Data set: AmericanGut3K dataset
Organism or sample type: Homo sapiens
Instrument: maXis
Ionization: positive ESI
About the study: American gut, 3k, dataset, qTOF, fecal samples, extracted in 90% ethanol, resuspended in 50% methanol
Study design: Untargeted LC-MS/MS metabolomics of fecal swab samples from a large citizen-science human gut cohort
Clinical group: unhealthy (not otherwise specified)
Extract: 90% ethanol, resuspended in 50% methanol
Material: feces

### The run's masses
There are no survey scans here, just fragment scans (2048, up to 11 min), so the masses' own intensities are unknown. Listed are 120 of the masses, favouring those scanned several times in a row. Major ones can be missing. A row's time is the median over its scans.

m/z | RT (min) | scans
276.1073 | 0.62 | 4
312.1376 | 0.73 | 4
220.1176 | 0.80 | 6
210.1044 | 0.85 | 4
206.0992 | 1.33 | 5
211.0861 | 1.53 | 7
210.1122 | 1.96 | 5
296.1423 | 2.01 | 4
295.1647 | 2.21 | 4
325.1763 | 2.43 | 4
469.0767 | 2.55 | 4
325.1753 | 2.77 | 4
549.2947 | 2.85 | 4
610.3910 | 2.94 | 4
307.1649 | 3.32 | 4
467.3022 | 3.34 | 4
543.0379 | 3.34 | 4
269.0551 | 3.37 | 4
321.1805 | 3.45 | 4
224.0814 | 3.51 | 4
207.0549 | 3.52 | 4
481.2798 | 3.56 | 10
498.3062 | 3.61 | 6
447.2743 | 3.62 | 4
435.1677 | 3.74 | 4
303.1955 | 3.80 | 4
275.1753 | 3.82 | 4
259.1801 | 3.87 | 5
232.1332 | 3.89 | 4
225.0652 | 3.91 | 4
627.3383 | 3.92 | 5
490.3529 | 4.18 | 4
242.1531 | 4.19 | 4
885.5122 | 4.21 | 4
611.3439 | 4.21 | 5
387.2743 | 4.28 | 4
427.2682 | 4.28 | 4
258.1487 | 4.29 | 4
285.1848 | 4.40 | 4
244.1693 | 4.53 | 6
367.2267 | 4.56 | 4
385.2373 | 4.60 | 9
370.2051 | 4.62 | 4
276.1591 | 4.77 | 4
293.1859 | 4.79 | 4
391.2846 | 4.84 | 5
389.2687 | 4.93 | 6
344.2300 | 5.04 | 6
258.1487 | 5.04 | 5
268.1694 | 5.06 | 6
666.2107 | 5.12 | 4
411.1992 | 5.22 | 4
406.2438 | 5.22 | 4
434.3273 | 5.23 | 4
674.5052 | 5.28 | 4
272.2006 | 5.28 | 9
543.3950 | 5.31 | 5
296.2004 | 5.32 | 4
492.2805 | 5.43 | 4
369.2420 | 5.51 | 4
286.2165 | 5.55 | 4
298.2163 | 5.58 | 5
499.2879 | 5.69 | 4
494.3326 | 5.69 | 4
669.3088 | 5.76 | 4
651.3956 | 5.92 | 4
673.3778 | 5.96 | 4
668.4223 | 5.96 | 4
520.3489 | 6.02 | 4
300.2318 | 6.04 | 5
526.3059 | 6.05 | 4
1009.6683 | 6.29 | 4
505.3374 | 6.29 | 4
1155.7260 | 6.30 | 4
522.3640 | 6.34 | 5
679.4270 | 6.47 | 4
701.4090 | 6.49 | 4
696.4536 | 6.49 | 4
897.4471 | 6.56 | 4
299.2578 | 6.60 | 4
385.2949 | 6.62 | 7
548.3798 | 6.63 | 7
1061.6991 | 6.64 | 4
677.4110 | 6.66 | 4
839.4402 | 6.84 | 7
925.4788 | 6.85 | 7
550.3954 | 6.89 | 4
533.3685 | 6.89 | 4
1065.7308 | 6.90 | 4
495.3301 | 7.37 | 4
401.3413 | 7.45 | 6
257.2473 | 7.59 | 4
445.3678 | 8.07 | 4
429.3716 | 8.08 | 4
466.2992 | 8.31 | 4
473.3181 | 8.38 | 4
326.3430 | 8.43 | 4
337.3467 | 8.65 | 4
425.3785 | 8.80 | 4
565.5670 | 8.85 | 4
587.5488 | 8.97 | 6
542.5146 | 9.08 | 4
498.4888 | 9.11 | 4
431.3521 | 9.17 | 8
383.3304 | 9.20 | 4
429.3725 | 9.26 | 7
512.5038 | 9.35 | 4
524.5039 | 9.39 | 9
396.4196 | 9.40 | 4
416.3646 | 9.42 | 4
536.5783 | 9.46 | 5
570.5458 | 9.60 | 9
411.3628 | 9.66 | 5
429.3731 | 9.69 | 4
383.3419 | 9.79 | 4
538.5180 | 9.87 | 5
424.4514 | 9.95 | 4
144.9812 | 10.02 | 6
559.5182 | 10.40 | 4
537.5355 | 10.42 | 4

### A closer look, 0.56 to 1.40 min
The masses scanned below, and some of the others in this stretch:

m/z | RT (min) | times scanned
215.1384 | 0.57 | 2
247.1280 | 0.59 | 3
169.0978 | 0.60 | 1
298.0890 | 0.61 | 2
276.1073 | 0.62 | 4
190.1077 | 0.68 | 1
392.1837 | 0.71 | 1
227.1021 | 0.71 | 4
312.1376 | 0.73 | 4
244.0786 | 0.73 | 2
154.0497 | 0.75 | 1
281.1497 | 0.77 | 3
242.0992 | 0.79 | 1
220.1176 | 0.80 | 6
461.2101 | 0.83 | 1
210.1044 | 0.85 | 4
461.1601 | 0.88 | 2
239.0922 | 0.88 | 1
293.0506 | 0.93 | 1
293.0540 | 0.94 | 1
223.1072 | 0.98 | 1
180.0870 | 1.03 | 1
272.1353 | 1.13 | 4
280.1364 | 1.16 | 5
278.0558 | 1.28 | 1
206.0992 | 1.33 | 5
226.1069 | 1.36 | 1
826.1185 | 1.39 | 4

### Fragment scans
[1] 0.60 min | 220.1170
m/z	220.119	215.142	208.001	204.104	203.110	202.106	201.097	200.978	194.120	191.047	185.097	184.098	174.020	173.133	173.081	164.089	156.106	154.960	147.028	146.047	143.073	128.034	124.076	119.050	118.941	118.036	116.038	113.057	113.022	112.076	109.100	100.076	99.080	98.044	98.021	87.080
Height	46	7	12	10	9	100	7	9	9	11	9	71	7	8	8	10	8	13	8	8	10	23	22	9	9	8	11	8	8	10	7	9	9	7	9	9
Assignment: Ion formula C9H18NO5+; adduct and structure open. This scan alone may not settle the call.

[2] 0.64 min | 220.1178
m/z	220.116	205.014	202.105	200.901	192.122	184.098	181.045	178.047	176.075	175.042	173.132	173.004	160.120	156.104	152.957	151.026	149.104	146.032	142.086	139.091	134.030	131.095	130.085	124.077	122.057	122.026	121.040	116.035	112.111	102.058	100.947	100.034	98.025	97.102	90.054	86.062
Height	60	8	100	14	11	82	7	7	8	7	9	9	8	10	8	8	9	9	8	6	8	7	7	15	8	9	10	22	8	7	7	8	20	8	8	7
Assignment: Small ions: 142.086 C7H12NO2+, 112.111 C7H14N+, 90.054 C3H8NO2+.

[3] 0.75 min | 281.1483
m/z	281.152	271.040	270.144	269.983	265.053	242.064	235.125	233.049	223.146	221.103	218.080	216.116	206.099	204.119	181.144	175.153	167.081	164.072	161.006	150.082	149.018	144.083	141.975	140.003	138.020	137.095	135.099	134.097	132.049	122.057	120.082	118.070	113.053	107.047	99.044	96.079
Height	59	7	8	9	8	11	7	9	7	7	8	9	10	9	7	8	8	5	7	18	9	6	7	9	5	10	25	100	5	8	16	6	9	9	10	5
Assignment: Small ions: 167.081 C8H11N2O2+, 134.097 C9H12N+, 99.044 C5H7O2+.

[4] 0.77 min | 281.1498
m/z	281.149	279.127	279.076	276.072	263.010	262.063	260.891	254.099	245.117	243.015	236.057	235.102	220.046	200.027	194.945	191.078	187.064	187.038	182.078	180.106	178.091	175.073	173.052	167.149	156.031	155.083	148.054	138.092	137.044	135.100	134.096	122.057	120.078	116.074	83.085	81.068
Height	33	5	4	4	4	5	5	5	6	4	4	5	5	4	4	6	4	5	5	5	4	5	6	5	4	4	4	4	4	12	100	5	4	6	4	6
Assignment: Tentative composition C14H21N2O4+. This scan alone may not settle the call. Confidence 0.62.
Possible structures for C14H20N2O4 [M+H]+ (probability): 0.07 Tyrosyl-Valine, CC(C)C(NC(=O)C(N)Cc1ccc(O)cc1)C(=O)O; 0.04 CCCC(NC(=O)C(N)Cc1ccc(O)cc1)C(=O)O (in silico); 0.89 something else
Peaks: 281.149 C14H21N2O4+ (precursor); 134.096 C9H12N+ (C5H9NO4 lost); 83.085 C6H11+ (C8H10N2O4 lost)

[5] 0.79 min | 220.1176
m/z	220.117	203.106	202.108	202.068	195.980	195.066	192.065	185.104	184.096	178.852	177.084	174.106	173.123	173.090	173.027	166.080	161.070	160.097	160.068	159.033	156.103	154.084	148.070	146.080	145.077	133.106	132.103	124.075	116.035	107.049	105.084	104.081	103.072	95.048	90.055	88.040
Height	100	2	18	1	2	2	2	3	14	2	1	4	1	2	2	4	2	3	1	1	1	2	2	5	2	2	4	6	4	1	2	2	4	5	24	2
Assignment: [M+H]+ of C9H17NO5, probably pantothenic acid, CC(C)(CO)C(O)C(=O)NCCC(=O)O. Confidence 0.86. Likely class: Organooxygen compounds. This scan alone may not settle the call.
Possible structures for C9H17NO5 [M+H]+ (probability): 0.86 pantothenic acid, CC(C)(CO)C(O)C(=O)NCCC(=O)O; 0.14 something else
Peaks: 220.117 C9H18NO5+ (precursor); 202.108 C9H16NO4+ (H2O lost); 184.096 C9H14NO3+ (2 H2O lost); 160.097 C7H14NO3+ from *CNC(=O)C(O)C(C)(C)CO; 146.080 C6H12NO3+ from *NC(=O)C(O)C(C)(C)CO; 124.075 C7H10NO+; 107.049 C7H7O+; 90.055 C3H8NO2+ (C6H10O3 lost); 88.040 C3H6NO2+ (C6H12O3 lost)

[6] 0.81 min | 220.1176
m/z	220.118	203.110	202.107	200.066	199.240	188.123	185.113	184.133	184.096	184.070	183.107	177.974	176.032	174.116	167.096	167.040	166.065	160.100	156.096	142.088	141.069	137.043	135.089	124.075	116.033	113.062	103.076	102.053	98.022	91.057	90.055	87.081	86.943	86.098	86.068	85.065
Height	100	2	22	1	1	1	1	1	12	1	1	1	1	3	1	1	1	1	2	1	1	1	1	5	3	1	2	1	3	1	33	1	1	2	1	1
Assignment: [M+H]+ of C9H17NO5, probably pantothenic acid, CC(C)(CO)C(O)C(=O)NCCC(=O)O. Confidence 0.89. Likely class: Organooxygen compounds.
Possible structures for C9H17NO5 [M+H]+ (probability): 0.89 pantothenic acid, CC(C)(CO)C(O)C(=O)NCCC(=O)O; 0.11 something else
Peaks: 220.118 C9H18NO5+ (precursor); 202.107 C9H16NO4+ (H2O lost); 184.096 C9H14NO3+ (2 H2O lost); 124.075 C7H10NO+; 90.055 C3H8NO2+ (C6H10O3 lost); 87.081 C5H11O+ (C4H7NO4 lost)

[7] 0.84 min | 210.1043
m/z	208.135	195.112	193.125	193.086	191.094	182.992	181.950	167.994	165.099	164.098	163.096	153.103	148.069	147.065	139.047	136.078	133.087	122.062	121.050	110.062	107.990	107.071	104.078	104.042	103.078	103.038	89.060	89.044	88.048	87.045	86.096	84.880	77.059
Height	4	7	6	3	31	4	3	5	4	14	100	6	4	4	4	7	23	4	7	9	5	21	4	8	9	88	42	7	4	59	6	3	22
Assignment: Unassigned.

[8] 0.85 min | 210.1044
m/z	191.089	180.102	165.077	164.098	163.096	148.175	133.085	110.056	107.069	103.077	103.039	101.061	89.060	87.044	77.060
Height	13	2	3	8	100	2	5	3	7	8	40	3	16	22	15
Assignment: Unknown.

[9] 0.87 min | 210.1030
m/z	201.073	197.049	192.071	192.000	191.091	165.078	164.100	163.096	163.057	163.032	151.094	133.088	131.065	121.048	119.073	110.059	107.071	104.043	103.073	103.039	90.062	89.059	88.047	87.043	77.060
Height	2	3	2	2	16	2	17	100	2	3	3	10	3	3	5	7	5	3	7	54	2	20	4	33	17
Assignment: No confident match or formula.

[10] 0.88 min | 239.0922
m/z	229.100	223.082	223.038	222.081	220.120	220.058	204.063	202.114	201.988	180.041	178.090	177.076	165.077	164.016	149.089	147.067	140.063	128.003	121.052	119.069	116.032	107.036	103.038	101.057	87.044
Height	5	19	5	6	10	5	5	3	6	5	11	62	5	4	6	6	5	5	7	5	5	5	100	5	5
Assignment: Candidate ion formulas, none certain: C12H15O5+ 0.15. Small ions: 103.038 C4H7O3+.

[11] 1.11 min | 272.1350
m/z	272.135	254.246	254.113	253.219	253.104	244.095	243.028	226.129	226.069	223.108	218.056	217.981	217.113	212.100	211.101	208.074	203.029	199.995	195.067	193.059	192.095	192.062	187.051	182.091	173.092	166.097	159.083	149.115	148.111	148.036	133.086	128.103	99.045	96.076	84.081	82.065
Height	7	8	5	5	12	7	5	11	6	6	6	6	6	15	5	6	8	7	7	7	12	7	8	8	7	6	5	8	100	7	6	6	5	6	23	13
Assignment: Losses from the precursor: CH2O2 to 226.129. Small ions: 166.097 C8H12N3O+, 133.086 C6H13O3+, 84.081 C5H10N+.

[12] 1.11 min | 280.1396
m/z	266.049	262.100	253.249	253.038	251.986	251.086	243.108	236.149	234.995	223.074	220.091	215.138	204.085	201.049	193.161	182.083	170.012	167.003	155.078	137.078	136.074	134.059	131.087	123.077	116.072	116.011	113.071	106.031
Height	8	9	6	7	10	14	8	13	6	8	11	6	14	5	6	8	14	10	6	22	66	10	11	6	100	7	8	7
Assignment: Tentative composition C11H22NO7+. This scan alone may not settle the call.

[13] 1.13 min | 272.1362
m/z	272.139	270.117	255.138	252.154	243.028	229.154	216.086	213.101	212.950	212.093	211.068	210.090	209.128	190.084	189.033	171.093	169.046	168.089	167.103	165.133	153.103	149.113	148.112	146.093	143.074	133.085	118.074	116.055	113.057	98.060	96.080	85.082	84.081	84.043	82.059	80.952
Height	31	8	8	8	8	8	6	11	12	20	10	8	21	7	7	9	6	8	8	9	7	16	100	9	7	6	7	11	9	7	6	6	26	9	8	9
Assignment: Small ions: 148.112 C10H14N+, 98.060 C5H8NO+, 96.080 C6H10N+, 84.081 C5H10N+.

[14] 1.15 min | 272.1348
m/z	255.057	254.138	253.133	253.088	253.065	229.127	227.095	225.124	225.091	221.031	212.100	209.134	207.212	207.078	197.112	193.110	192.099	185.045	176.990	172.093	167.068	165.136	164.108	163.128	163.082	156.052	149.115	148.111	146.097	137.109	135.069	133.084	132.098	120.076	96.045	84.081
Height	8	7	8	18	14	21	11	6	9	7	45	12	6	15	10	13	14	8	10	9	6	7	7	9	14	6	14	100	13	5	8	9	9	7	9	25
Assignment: Unknown.

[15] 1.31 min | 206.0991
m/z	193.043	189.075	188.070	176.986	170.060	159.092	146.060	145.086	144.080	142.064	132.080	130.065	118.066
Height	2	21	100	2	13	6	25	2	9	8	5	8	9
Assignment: Small ions: 144.080 C10H10N+, 130.065 C9H8N+.

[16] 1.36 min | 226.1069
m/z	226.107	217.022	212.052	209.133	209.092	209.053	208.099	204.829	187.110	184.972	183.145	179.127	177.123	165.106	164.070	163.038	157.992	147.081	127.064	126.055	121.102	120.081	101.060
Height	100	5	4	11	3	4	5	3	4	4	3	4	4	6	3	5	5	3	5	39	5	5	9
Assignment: Tentative composition C11H16NO4+. Confidence 0.81.
Peaks: 226.107 C11H16NO4+ (precursor); 164.070 C9H10NO2+ (C2H6O2 lost); 163.038 C9H7O3+; 126.055 C6H8NO2+ (C5H8O2 lost); 121.102 C9H13+ (C2H3NO4 lost); 120.081 C8H10N+ (C3H6O4 lost); 101.060 C5H9O2+ (C6H7NO2 lost)

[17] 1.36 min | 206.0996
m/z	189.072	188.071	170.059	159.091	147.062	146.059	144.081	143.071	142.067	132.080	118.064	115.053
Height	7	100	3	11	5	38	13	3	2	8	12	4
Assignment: Small ions: 132.080 C9H10N+, 118.064 C8H8N+.

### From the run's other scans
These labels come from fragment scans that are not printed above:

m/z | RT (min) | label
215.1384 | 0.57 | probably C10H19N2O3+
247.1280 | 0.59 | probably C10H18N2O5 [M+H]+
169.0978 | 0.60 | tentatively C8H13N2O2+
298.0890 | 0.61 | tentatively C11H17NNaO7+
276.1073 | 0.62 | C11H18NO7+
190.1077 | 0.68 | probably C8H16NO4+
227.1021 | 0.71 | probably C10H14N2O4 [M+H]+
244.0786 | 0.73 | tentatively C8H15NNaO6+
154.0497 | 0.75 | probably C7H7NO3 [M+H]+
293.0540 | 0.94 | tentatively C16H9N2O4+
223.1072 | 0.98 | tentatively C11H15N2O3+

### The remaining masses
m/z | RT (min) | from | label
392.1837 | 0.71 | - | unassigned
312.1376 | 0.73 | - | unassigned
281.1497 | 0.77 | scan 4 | tentatively C14H21N2O4+
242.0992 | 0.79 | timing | probably [M+Na]+ of the molecule that gives 220.1176 (likely pantothenic acid)
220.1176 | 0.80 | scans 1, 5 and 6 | likely pantothenic acid, C9H17NO5 [M+H]+
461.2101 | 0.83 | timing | probably [2M+Na]+ of the molecule that gives 220.1176 (likely pantothenic acid)
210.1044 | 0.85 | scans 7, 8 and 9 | unassigned
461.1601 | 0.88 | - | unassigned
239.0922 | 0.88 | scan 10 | unassigned
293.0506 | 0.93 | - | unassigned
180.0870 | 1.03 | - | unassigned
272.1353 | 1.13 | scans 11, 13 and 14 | unassigned
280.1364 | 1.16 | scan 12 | tentatively C11H22NO7+
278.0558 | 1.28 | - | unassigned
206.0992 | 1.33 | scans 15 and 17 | unassigned
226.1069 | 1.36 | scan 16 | tentatively C11H16NO4+
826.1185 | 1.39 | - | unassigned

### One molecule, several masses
- At 0.80 min, 3 masses probably come from one molecule, likely pantothenic acid (C9H17NO5): 220.1176 [M+H]+, 242.0992 [M+Na]+ and 461.2101 [2M+Na]+.